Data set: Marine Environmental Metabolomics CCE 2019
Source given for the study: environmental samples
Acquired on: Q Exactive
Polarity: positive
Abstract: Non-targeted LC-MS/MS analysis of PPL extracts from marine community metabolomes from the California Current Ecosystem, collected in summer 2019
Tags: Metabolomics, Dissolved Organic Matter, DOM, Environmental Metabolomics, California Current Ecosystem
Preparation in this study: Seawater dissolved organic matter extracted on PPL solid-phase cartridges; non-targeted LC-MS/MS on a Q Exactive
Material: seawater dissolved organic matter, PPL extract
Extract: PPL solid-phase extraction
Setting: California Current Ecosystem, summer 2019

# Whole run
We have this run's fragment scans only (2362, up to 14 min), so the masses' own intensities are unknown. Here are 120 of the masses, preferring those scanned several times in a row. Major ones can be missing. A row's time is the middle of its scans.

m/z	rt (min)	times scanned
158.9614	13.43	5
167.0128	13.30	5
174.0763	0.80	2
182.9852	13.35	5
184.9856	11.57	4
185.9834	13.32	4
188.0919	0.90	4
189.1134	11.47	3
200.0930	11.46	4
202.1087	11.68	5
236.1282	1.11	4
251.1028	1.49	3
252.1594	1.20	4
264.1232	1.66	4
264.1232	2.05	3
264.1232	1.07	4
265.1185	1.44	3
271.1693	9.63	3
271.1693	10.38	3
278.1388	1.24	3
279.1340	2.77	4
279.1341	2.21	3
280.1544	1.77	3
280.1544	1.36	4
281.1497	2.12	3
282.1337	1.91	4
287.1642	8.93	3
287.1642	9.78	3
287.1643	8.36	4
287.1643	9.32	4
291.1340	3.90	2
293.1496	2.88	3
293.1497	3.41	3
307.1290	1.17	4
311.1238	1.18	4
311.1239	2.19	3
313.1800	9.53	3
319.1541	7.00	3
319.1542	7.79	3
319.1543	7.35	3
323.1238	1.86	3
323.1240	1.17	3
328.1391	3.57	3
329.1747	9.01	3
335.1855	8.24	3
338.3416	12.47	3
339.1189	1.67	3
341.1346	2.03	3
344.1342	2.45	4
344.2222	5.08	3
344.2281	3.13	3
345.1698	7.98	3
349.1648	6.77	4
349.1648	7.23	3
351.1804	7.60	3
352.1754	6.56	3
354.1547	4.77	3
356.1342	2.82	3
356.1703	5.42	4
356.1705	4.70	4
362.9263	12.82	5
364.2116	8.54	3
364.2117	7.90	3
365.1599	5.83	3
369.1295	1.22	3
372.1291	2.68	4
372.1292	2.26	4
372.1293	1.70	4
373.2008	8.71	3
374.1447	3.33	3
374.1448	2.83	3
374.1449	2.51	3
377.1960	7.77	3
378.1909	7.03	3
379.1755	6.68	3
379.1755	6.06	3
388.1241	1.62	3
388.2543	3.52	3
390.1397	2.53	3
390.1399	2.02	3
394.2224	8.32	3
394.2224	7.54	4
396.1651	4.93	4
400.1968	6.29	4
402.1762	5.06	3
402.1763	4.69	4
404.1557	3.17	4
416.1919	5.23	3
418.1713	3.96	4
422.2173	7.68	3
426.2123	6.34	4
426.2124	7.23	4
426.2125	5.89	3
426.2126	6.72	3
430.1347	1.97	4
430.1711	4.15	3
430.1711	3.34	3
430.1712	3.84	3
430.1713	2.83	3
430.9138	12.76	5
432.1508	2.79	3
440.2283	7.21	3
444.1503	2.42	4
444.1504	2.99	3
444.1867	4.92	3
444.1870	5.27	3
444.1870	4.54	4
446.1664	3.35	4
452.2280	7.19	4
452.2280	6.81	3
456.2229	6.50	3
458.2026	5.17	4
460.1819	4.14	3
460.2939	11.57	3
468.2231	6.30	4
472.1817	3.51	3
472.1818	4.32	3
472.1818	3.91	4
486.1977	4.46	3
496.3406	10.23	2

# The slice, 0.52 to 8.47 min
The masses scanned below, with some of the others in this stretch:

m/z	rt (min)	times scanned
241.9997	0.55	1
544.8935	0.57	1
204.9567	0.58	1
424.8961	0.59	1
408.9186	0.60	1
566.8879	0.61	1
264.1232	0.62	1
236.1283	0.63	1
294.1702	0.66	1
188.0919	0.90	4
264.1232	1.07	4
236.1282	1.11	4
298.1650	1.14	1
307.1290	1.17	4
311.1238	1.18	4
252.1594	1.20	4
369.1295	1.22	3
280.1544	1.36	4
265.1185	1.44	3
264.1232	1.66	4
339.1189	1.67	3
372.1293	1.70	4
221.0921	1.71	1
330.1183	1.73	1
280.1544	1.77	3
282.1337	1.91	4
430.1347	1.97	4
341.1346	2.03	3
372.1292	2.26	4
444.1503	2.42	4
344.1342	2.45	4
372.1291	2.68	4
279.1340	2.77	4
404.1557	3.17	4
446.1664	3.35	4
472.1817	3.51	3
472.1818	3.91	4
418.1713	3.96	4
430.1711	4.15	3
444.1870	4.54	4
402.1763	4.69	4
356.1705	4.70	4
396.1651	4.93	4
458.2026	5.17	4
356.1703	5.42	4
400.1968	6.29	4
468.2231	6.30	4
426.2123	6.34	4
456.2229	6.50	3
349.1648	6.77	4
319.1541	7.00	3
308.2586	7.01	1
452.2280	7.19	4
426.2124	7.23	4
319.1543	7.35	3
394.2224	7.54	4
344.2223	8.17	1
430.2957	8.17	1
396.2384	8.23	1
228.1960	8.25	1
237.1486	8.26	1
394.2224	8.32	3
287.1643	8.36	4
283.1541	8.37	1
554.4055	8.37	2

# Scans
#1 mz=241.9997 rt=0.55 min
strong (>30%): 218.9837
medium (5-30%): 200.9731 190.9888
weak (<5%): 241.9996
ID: Likely inorganic or metal-containing ion. Confidence 0.80.

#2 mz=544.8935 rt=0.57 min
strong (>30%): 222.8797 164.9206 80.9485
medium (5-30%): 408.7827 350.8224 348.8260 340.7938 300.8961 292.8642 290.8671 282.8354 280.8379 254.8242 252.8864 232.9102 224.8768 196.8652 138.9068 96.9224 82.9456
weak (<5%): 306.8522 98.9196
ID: Likely inorganic or metal-containing ion. Confidence 0.80.

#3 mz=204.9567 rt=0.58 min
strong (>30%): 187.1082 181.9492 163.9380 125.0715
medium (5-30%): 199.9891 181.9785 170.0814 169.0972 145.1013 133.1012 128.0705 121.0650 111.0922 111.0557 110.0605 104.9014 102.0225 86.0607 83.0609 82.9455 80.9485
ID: Likely inorganic or metal-containing ion. This scan alone may not settle the call. Confidence 0.78.

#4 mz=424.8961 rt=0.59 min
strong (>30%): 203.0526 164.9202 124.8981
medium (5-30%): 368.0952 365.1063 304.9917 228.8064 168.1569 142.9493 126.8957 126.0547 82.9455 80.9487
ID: Likely inorganic or metal-containing ion. Confidence 0.80.

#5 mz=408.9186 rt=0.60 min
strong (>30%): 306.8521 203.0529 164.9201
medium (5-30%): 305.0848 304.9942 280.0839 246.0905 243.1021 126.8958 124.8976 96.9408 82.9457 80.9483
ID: Likely inorganic or metal-containing ion. Confidence 0.80.

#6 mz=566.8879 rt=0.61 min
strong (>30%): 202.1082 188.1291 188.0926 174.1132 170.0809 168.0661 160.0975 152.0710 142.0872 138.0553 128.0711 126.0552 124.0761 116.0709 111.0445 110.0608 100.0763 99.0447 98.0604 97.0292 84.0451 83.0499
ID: Low-mass fragments fit 174.1132 C8H16NO3+, 168.0661 C8H10NO3+, 160.0975 C7H14NO3+, 152.0710 C8H10NO2+, 142.0872 C7H12NO2+, 138.0553 C7H8NO2+, 128.0711 C6H10NO2+, 126.0552 C6H8NO2+, 124.0761 C7H10NO+, 116.0709 C5H10NO2+, 111.0445 C6H7O2+, 110.0608 C6H8NO+, 100.0763 C5H10NO+, 99.0447 C5H7O2+, 98.0604 C5H8NO+, 97.0292 C5H5O2+, 84.0451 C4H6NO+, 83.0499 C5H7O+. Commonly read as 84.0451 (glutamate or glutamine fragment), though other structures fit.

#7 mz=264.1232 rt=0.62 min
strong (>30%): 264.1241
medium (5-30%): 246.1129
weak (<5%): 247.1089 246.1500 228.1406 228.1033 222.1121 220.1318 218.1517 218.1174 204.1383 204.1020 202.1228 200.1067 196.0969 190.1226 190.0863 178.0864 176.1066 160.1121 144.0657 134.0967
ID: Likely formula C14H17NO4 ([M+H]+, ion C14H18NO4+). Confidence 0.70.
Annotated peaks: m/z 134.0967 C9H12N+; m/z 144.0657 C6H10NO3+; m/z 160.1121 C11H14N+; m/z 178.0864 C10H12NO2+; m/z 190.0863 C11H12NO2+; m/z 190.1226 C12H16NO+; m/z 196.0969 C10H14NO3+; m/z 202.1228 C13H16NO+; m/z 204.1020 C12H14NO2+; m/z 228.1033 C14H14NO2+; m/z 246.1129 C14H16NO3+; m/z 264.1241 precursor

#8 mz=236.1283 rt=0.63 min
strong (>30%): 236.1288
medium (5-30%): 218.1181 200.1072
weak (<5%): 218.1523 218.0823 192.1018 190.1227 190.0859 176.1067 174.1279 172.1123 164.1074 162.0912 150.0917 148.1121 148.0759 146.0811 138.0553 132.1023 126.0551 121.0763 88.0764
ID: Likely formula C13H17NO3 ([M+H]+, ion C13H18NO3+). Confidence 0.89.
Structure candidates for C13H17NO3 [M+H]+, most likely first: Virosine B, O=C1C=C2CC3C(O)CC2(O1)C1CCCCN31: 0.08; O=C1C=C2CC(O)C3CC2(O1)C1CCCCN31: 0.04; other: 0.88
Annotated peaks: m/z 88.0764 C4H10NO+; m/z 126.0551 C6H8NO2+; m/z 132.1023 C6H14NO2+; m/z 138.0553 C7H8NO2+; m/z 146.0811 C6H12NO3+; m/z 148.0759 C9H10NO+; m/z 148.1121 C10H14N+; m/z 150.0917 C9H12NO+; m/z 162.0912 C10H12NO+; m/z 164.1074 C10H14NO+; m/z 172.1123 C12H14N+; m/z 174.1279 C12H16N+; m/z 190.1227 C12H16NO+; m/z 192.1018 C11H14NO2+; m/z 200.1072 C13H14NO+; m/z 218.1181 C13H16NO2+; m/z 236.1288 precursor

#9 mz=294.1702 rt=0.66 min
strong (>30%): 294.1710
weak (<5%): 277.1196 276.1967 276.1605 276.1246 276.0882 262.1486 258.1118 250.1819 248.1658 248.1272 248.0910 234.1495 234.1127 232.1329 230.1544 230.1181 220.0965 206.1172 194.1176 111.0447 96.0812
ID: Ion formula C16H24NO4+; adduct and structure open. Confidence 1.00.
Annotated peaks: m/z 96.0812 C6H10N+; m/z 111.0447 C6H7O2+; m/z 194.1176 C11H16NO2+; m/z 230.1181 C14H16NO2+; m/z 230.1544 C15H20NO+; m/z 234.1127 C13H16NO3+; m/z 234.1495 C14H20NO2+; m/z 248.1658 C15H22NO2+; m/z 250.1819 C15H24NO2+; m/z 276.1605 C16H22NO3+; m/z 294.1710 precursor

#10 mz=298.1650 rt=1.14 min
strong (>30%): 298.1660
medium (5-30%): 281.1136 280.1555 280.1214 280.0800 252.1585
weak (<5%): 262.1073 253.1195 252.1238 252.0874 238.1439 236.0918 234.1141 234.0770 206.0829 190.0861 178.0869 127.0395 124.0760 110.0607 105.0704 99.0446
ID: Ion formula probably C15H24NO5+. Another ion of the same compound would help confirm this. Confidence 0.88.
Annotated peaks: m/z 99.0446 C5H7O2+; m/z 105.0704 C8H9+; m/z 110.0607 C6H8NO+; m/z 124.0760 C7H10NO+; m/z 127.0395 C6H7O3+; m/z 178.0869 C10H12NO2+; m/z 234.1141 C13H16NO3+; m/z 236.0918 C12H14NO4+; m/z 238.1439 C13H20NO3+; m/z 252.1238 C13H18NO4+; m/z 280.1555 C15H22NO4+; m/z 298.1660 precursor

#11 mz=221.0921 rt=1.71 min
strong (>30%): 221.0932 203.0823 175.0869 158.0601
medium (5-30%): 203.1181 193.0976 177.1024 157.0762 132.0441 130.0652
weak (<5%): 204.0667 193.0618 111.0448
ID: Ion formula C11H13N2O3+; adduct and structure open. Confidence 1.00.
Annotated peaks: m/z 111.0448 C6H7O2+; m/z 130.0652 C9H8N+; m/z 132.0441 C8H6NO+; m/z 157.0762 C10H9N2+; m/z 158.0601 C10H8NO+; m/z 175.0869 C10H11N2O+; m/z 177.1024 C10H13N2O+; m/z 193.0618 C9H9N2O3+; m/z 193.0976 C10H13N2O2+; m/z 203.0823 C11H11N2O2+; m/z 204.0667 C11H10NO3+; m/z 221.0932 precursor

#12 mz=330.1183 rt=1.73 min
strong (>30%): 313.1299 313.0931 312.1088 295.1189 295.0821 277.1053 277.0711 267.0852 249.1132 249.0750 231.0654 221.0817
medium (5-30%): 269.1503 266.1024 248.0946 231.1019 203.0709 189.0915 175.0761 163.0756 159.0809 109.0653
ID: Ion formula C14H20NO8+; adduct and structure open. Confidence 0.97.
Annotated peaks: m/z 109.0653 C7H9O+; m/z 159.0809 C11H11O+; m/z 163.0756 C10H11O2+; m/z 175.0761 C11H11O2+; m/z 189.0915 C12H13O2+; m/z 203.0709 C12H11O3+; m/z 221.0817 C12H13O4+; m/z 231.0654 C13H11O4+; m/z 266.1024 C13H16NO5+; m/z 277.0711 C14H13O6+; m/z 295.0821 C14H15O7+; m/z 312.1088 C14H18NO7+; m/z 313.0931 C14H17O8+

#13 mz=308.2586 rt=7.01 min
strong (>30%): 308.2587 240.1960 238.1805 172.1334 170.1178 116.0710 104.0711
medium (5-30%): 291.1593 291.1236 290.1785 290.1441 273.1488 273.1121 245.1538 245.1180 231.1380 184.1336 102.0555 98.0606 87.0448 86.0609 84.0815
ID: Ion formula probably C19H34NO2+. Confidence 0.80.
Annotated peaks: m/z 84.0815 C5H10N+; m/z 86.0609 C4H8NO+; m/z 87.0448 C4H7O2+; m/z 98.0606 C5H8NO+; m/z 102.0555 C4H8NO2+; m/z 104.0711 C4H10NO2+; m/z 116.0710 C5H10NO2+; m/z 170.1178 C9H16NO2+; m/z 172.1334 C9H18NO2+; m/z 184.1336 C10H18NO2+; m/z 238.1805 C14H24NO2+; m/z 240.1960 C14H26NO2+; m/z 308.2587 precursor

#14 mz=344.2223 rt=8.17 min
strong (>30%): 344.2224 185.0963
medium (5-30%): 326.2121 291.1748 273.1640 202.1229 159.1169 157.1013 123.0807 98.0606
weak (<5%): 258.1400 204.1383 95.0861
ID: Ion formula C21H30NO3+; adduct and structure open. Confidence 1.00.
Annotated peaks: m/z 95.0861 C7H11+; m/z 98.0606 C5H8NO+; m/z 123.0807 C8H11O+; m/z 159.1169 C12H15+; m/z 185.0963 C13H13O+; m/z 202.1229 C13H16NO+; m/z 204.1383 C13H18NO+; m/z 273.1640 C21H21+; m/z 291.1748 C21H23O+; m/z 326.2121 C21H28NO2+; m/z 344.2224 precursor

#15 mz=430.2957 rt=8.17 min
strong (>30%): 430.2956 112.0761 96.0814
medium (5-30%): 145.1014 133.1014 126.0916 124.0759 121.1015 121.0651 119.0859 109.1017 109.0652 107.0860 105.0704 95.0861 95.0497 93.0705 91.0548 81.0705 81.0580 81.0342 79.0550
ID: Ion formula C26H40NO4+; adduct and structure open. Confidence 1.00.
Annotated peaks: m/z 79.0550 C6H7+; m/z 81.0342 C5H5O+; m/z 81.0705 C6H9+; m/z 91.0548 C7H7+; m/z 93.0705 C7H9+; m/z 95.0497 C6H7O+; m/z 95.0861 C7H11+; m/z 96.0814 C6H10N+; m/z 105.0704 C8H9+; m/z 107.0860 C8H11+; m/z 109.0652 C7H9O+; m/z 109.1017 C8H13+; m/z 112.0761 C6H10NO+; m/z 119.0859 C9H11+; m/z 121.0651 C8H9O+; m/z 121.1015 C9H13+; m/z 124.0759 C7H10NO+; m/z 126.0916 C7H12NO+; m/z 133.1014 C10H13+; m/z 430.2956 precursor

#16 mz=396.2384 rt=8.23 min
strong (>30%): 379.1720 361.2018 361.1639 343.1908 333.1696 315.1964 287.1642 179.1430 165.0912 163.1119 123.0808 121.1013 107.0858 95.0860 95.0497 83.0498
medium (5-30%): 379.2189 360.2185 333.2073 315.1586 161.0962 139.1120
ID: Ion formula C21H34NO6+; adduct and structure open. Confidence 1.00.
Annotated peaks: m/z 83.0498 C5H7O+; m/z 95.0497 C6H7O+; m/z 95.0860 C7H11+; m/z 107.0858 C8H11+; m/z 121.1013 C9H13+; m/z 123.0808 C8H11O+; m/z 139.1120 C9H15O+; m/z 161.0962 C11H13O+; m/z 163.1119 C11H15O+; m/z 165.0912 C10H13O2+; m/z 179.1430 C12H19O+; m/z 315.1964 C20H27O3+; m/z 333.2073 C20H29O4+; m/z 343.1908 C21H27O4+; m/z 360.2185 C21H30NO4+; m/z 361.2018 C21H29O5+

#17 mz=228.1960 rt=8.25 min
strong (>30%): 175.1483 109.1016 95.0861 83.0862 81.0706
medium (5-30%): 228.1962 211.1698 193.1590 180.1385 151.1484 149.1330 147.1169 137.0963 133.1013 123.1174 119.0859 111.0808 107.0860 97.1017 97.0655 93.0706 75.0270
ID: Ion formula C13H26NO2+; adduct and structure open. Confidence 1.00. Class: Fatty Acyls.
Annotated peaks: m/z 81.0706 C6H9+; m/z 83.0862 C6H11+; m/z 93.0706 C7H9+; m/z 95.0861 C7H11+; m/z 97.0655 C6H9O+; m/z 97.1017 C7H13+; m/z 107.0860 C8H11+; m/z 109.1016 C8H13+; m/z 111.0808 C7H11O+; m/z 119.0859 C9H11+; m/z 123.1174 C9H15+; m/z 133.1013 C10H13+; m/z 147.1169 C11H15+; m/z 149.1330 C11H17+; m/z 151.1484 C11H19+; m/z 175.1483 C13H19+; m/z 180.1385 C11H18NO+; m/z 193.1590 C13H21O+; m/z 211.1698 C13H23O2+; m/z 228.1962 precursor

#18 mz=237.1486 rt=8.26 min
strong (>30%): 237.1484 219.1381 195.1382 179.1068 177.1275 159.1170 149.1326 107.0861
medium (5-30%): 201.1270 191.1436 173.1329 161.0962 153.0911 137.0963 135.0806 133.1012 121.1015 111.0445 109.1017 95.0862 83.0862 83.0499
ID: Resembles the [M+H-2H2O]+ spectrum of Dihydroartemisinin (CC1CCC2C(C)C(O)OC3OC4(C)CCC1C32OO4, m/z 249.1485); the precursor differs by -C. That gives C14H21O3+. The formula is firmer than the structure.
Annotated peaks: m/z 83.0499 C5H7O+; m/z 83.0862 C6H11+; m/z 95.0862 C7H11+; m/z 107.0861 C8H11+; m/z 109.1017 C8H13+; m/z 121.1015 C9H13+; m/z 133.1012 C10H13+; m/z 135.0806 C9H11O+; m/z 137.0963 C9H13O+; m/z 149.1326 C11H17+; m/z 159.1170 C12H15+; m/z 161.0962 C11H13O+; m/z 173.1329 C13H17+; m/z 177.1275 C12H17O+; m/z 179.1068 C11H15O2+; m/z 191.1436 C13H19O+; m/z 219.1381 C14H19O2+; m/z 237.1484 precursor

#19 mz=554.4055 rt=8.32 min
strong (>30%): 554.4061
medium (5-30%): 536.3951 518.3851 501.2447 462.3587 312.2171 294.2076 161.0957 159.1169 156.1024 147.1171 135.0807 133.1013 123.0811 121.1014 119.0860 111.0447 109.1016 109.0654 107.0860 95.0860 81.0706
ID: Ion formula probably C31H56NO7+. Confidence 0.79.
Annotated peaks: m/z 81.0706 C6H9+; m/z 95.0860 C7H11+; m/z 107.0860 C8H11+; m/z 109.0654 C7H9O+; m/z 109.1016 C8H13+; m/z 111.0447 C6H7O2+; m/z 119.0860 C9H11+; m/z 121.1014 C9H13+; m/z 123.0811 C8H11O+; m/z 133.1013 C10H13+; m/z 135.0807 C9H11O+; m/z 147.1171 C11H15+; m/z 156.1024 C8H14NO2+; m/z 159.1169 C12H15+; m/z 294.2076 C17H28NO3+; m/z 312.2171 C17H30NO4+; m/z 462.3587 C28H48NO4+; m/z 518.3851 C31H52NO5+; m/z 536.3951 C31H54NO6+; m/z 554.4061 precursor

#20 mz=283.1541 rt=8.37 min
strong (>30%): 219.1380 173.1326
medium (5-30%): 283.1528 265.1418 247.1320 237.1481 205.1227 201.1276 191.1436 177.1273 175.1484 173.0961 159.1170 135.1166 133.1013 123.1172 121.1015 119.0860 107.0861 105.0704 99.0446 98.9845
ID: Likely formula C15H22O5 ([M+H]+, ion C15H23O5+). Confidence 0.95.
Annotated peaks: m/z 99.0446 C5H7O2+; m/z 105.0704 C8H9+; m/z 107.0861 C8H11+; m/z 119.0860 C9H11+; m/z 121.1015 C9H13+; m/z 123.1172 C9H15+; m/z 133.1013 C10H13+; m/z 135.1166 C10H15+; m/z 159.1170 C12H15+; m/z 173.1326 C13H17+; m/z 175.1484 C13H19+; m/z 177.1273 C12H17O+; m/z 191.1436 C13H19O+; m/z 201.1276 C14H17O+; m/z 205.1227 C13H17O2+; m/z 219.1380 C14H19O2+; m/z 283.1528 precursor

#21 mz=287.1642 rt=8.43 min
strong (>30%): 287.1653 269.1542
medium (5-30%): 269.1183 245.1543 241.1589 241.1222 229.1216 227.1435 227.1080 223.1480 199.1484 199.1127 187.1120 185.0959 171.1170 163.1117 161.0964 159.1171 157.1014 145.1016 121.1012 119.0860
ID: Ion formula C18H23O3+; adduct and structure open. Confidence 1.00.
Annotated peaks: m/z 119.0860 C9H11+; m/z 121.1012 C9H13+; m/z 159.1171 C12H15+; m/z 161.0964 C11H13O+; m/z 163.1117 C11H15O+; m/z 171.1170 C13H15+; m/z 185.0959 C13H13O+; m/z 187.1120 C13H15O+; m/z 199.1127 C14H15O+; m/z 199.1484 C15H19+; m/z 227.1080 C15H15O2+; m/z 227.1435 C16H19O+; m/z 241.1589 C17H21O+; m/z 245.1543 C16H21O2+; m/z 269.1542 C18H21O2+; m/z 287.1653 precursor

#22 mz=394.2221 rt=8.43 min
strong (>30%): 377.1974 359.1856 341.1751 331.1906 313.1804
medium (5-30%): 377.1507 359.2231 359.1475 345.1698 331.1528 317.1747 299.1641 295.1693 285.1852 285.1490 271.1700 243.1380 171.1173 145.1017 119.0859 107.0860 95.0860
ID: Likely formula C21H28O6 ([M+NH4]+, ion C21H32NO6+). Confidence 0.95.
Annotated peaks: m/z 95.0860 C7H11+; m/z 107.0860 C8H11+; m/z 119.0859 C9H11+; m/z 171.1173 C13H15+; m/z 243.1380 C16H19O2+; m/z 271.1700 C18H23O2+; m/z 285.1490 C18H21O3+; m/z 285.1852 C19H25O2+; m/z 313.1804 C20H25O3+; m/z 331.1906 C20H27O4+; m/z 341.1751 C21H25O4+; m/z 359.1856 C21H27O5+; m/z 377.1974 C21H29O6+

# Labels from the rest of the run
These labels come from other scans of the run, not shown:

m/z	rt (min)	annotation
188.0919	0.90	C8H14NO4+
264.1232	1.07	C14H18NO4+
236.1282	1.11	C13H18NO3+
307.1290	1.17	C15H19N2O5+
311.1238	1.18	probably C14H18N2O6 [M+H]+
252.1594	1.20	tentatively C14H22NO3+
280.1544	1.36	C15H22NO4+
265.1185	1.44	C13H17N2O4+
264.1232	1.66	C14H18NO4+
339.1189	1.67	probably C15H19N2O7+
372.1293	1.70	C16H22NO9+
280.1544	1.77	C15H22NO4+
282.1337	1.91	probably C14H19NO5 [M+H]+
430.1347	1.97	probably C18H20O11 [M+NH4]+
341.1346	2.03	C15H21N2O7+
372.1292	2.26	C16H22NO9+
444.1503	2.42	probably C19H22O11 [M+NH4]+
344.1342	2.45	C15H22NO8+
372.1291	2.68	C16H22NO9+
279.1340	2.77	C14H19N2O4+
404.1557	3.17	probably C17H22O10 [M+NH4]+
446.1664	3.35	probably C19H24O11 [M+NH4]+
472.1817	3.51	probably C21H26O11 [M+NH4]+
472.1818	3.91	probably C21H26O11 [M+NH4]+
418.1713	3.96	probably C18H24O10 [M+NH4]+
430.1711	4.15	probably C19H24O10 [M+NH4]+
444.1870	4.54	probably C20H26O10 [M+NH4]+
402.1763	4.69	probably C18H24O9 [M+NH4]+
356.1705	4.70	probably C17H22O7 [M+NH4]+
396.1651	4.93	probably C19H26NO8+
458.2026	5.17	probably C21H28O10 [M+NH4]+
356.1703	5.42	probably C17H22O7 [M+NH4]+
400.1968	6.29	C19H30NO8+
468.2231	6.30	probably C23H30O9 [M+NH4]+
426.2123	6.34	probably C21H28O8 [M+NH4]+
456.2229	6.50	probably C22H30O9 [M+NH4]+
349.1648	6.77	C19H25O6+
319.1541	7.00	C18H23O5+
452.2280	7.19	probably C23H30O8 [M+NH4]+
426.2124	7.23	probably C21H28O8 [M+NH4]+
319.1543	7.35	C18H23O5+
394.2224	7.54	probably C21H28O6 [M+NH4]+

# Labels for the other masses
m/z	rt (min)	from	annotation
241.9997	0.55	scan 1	probably an inorganic or metal-containing ion
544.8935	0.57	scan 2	probably an inorganic or metal-containing ion
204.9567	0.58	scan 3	probably an inorganic or metal-containing ion
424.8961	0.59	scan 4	probably an inorganic or metal-containing ion
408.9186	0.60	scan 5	probably an inorganic or metal-containing ion
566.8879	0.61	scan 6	unknown
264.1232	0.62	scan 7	probably C14H17NO4 [M+H]+
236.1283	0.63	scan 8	probably C13H17NO3 [M+H]+
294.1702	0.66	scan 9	C16H24NO4+
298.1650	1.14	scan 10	tentatively C15H24NO5+
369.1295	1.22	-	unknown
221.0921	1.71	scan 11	C11H13N2O3+
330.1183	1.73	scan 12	C14H20NO8+
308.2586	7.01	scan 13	tentatively C19H34NO2+
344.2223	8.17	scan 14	C21H30NO3+
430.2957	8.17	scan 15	C26H40NO4+
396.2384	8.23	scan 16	C21H34NO6+
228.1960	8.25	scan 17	C13H26NO2+
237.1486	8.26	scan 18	C14H21O3+
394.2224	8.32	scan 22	probably C21H28O6 [M+NH4]+
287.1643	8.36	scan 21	C18H23O3+
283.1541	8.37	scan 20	probably C15H22O5 [M+H]+
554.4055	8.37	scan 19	tentatively C31H56NO7+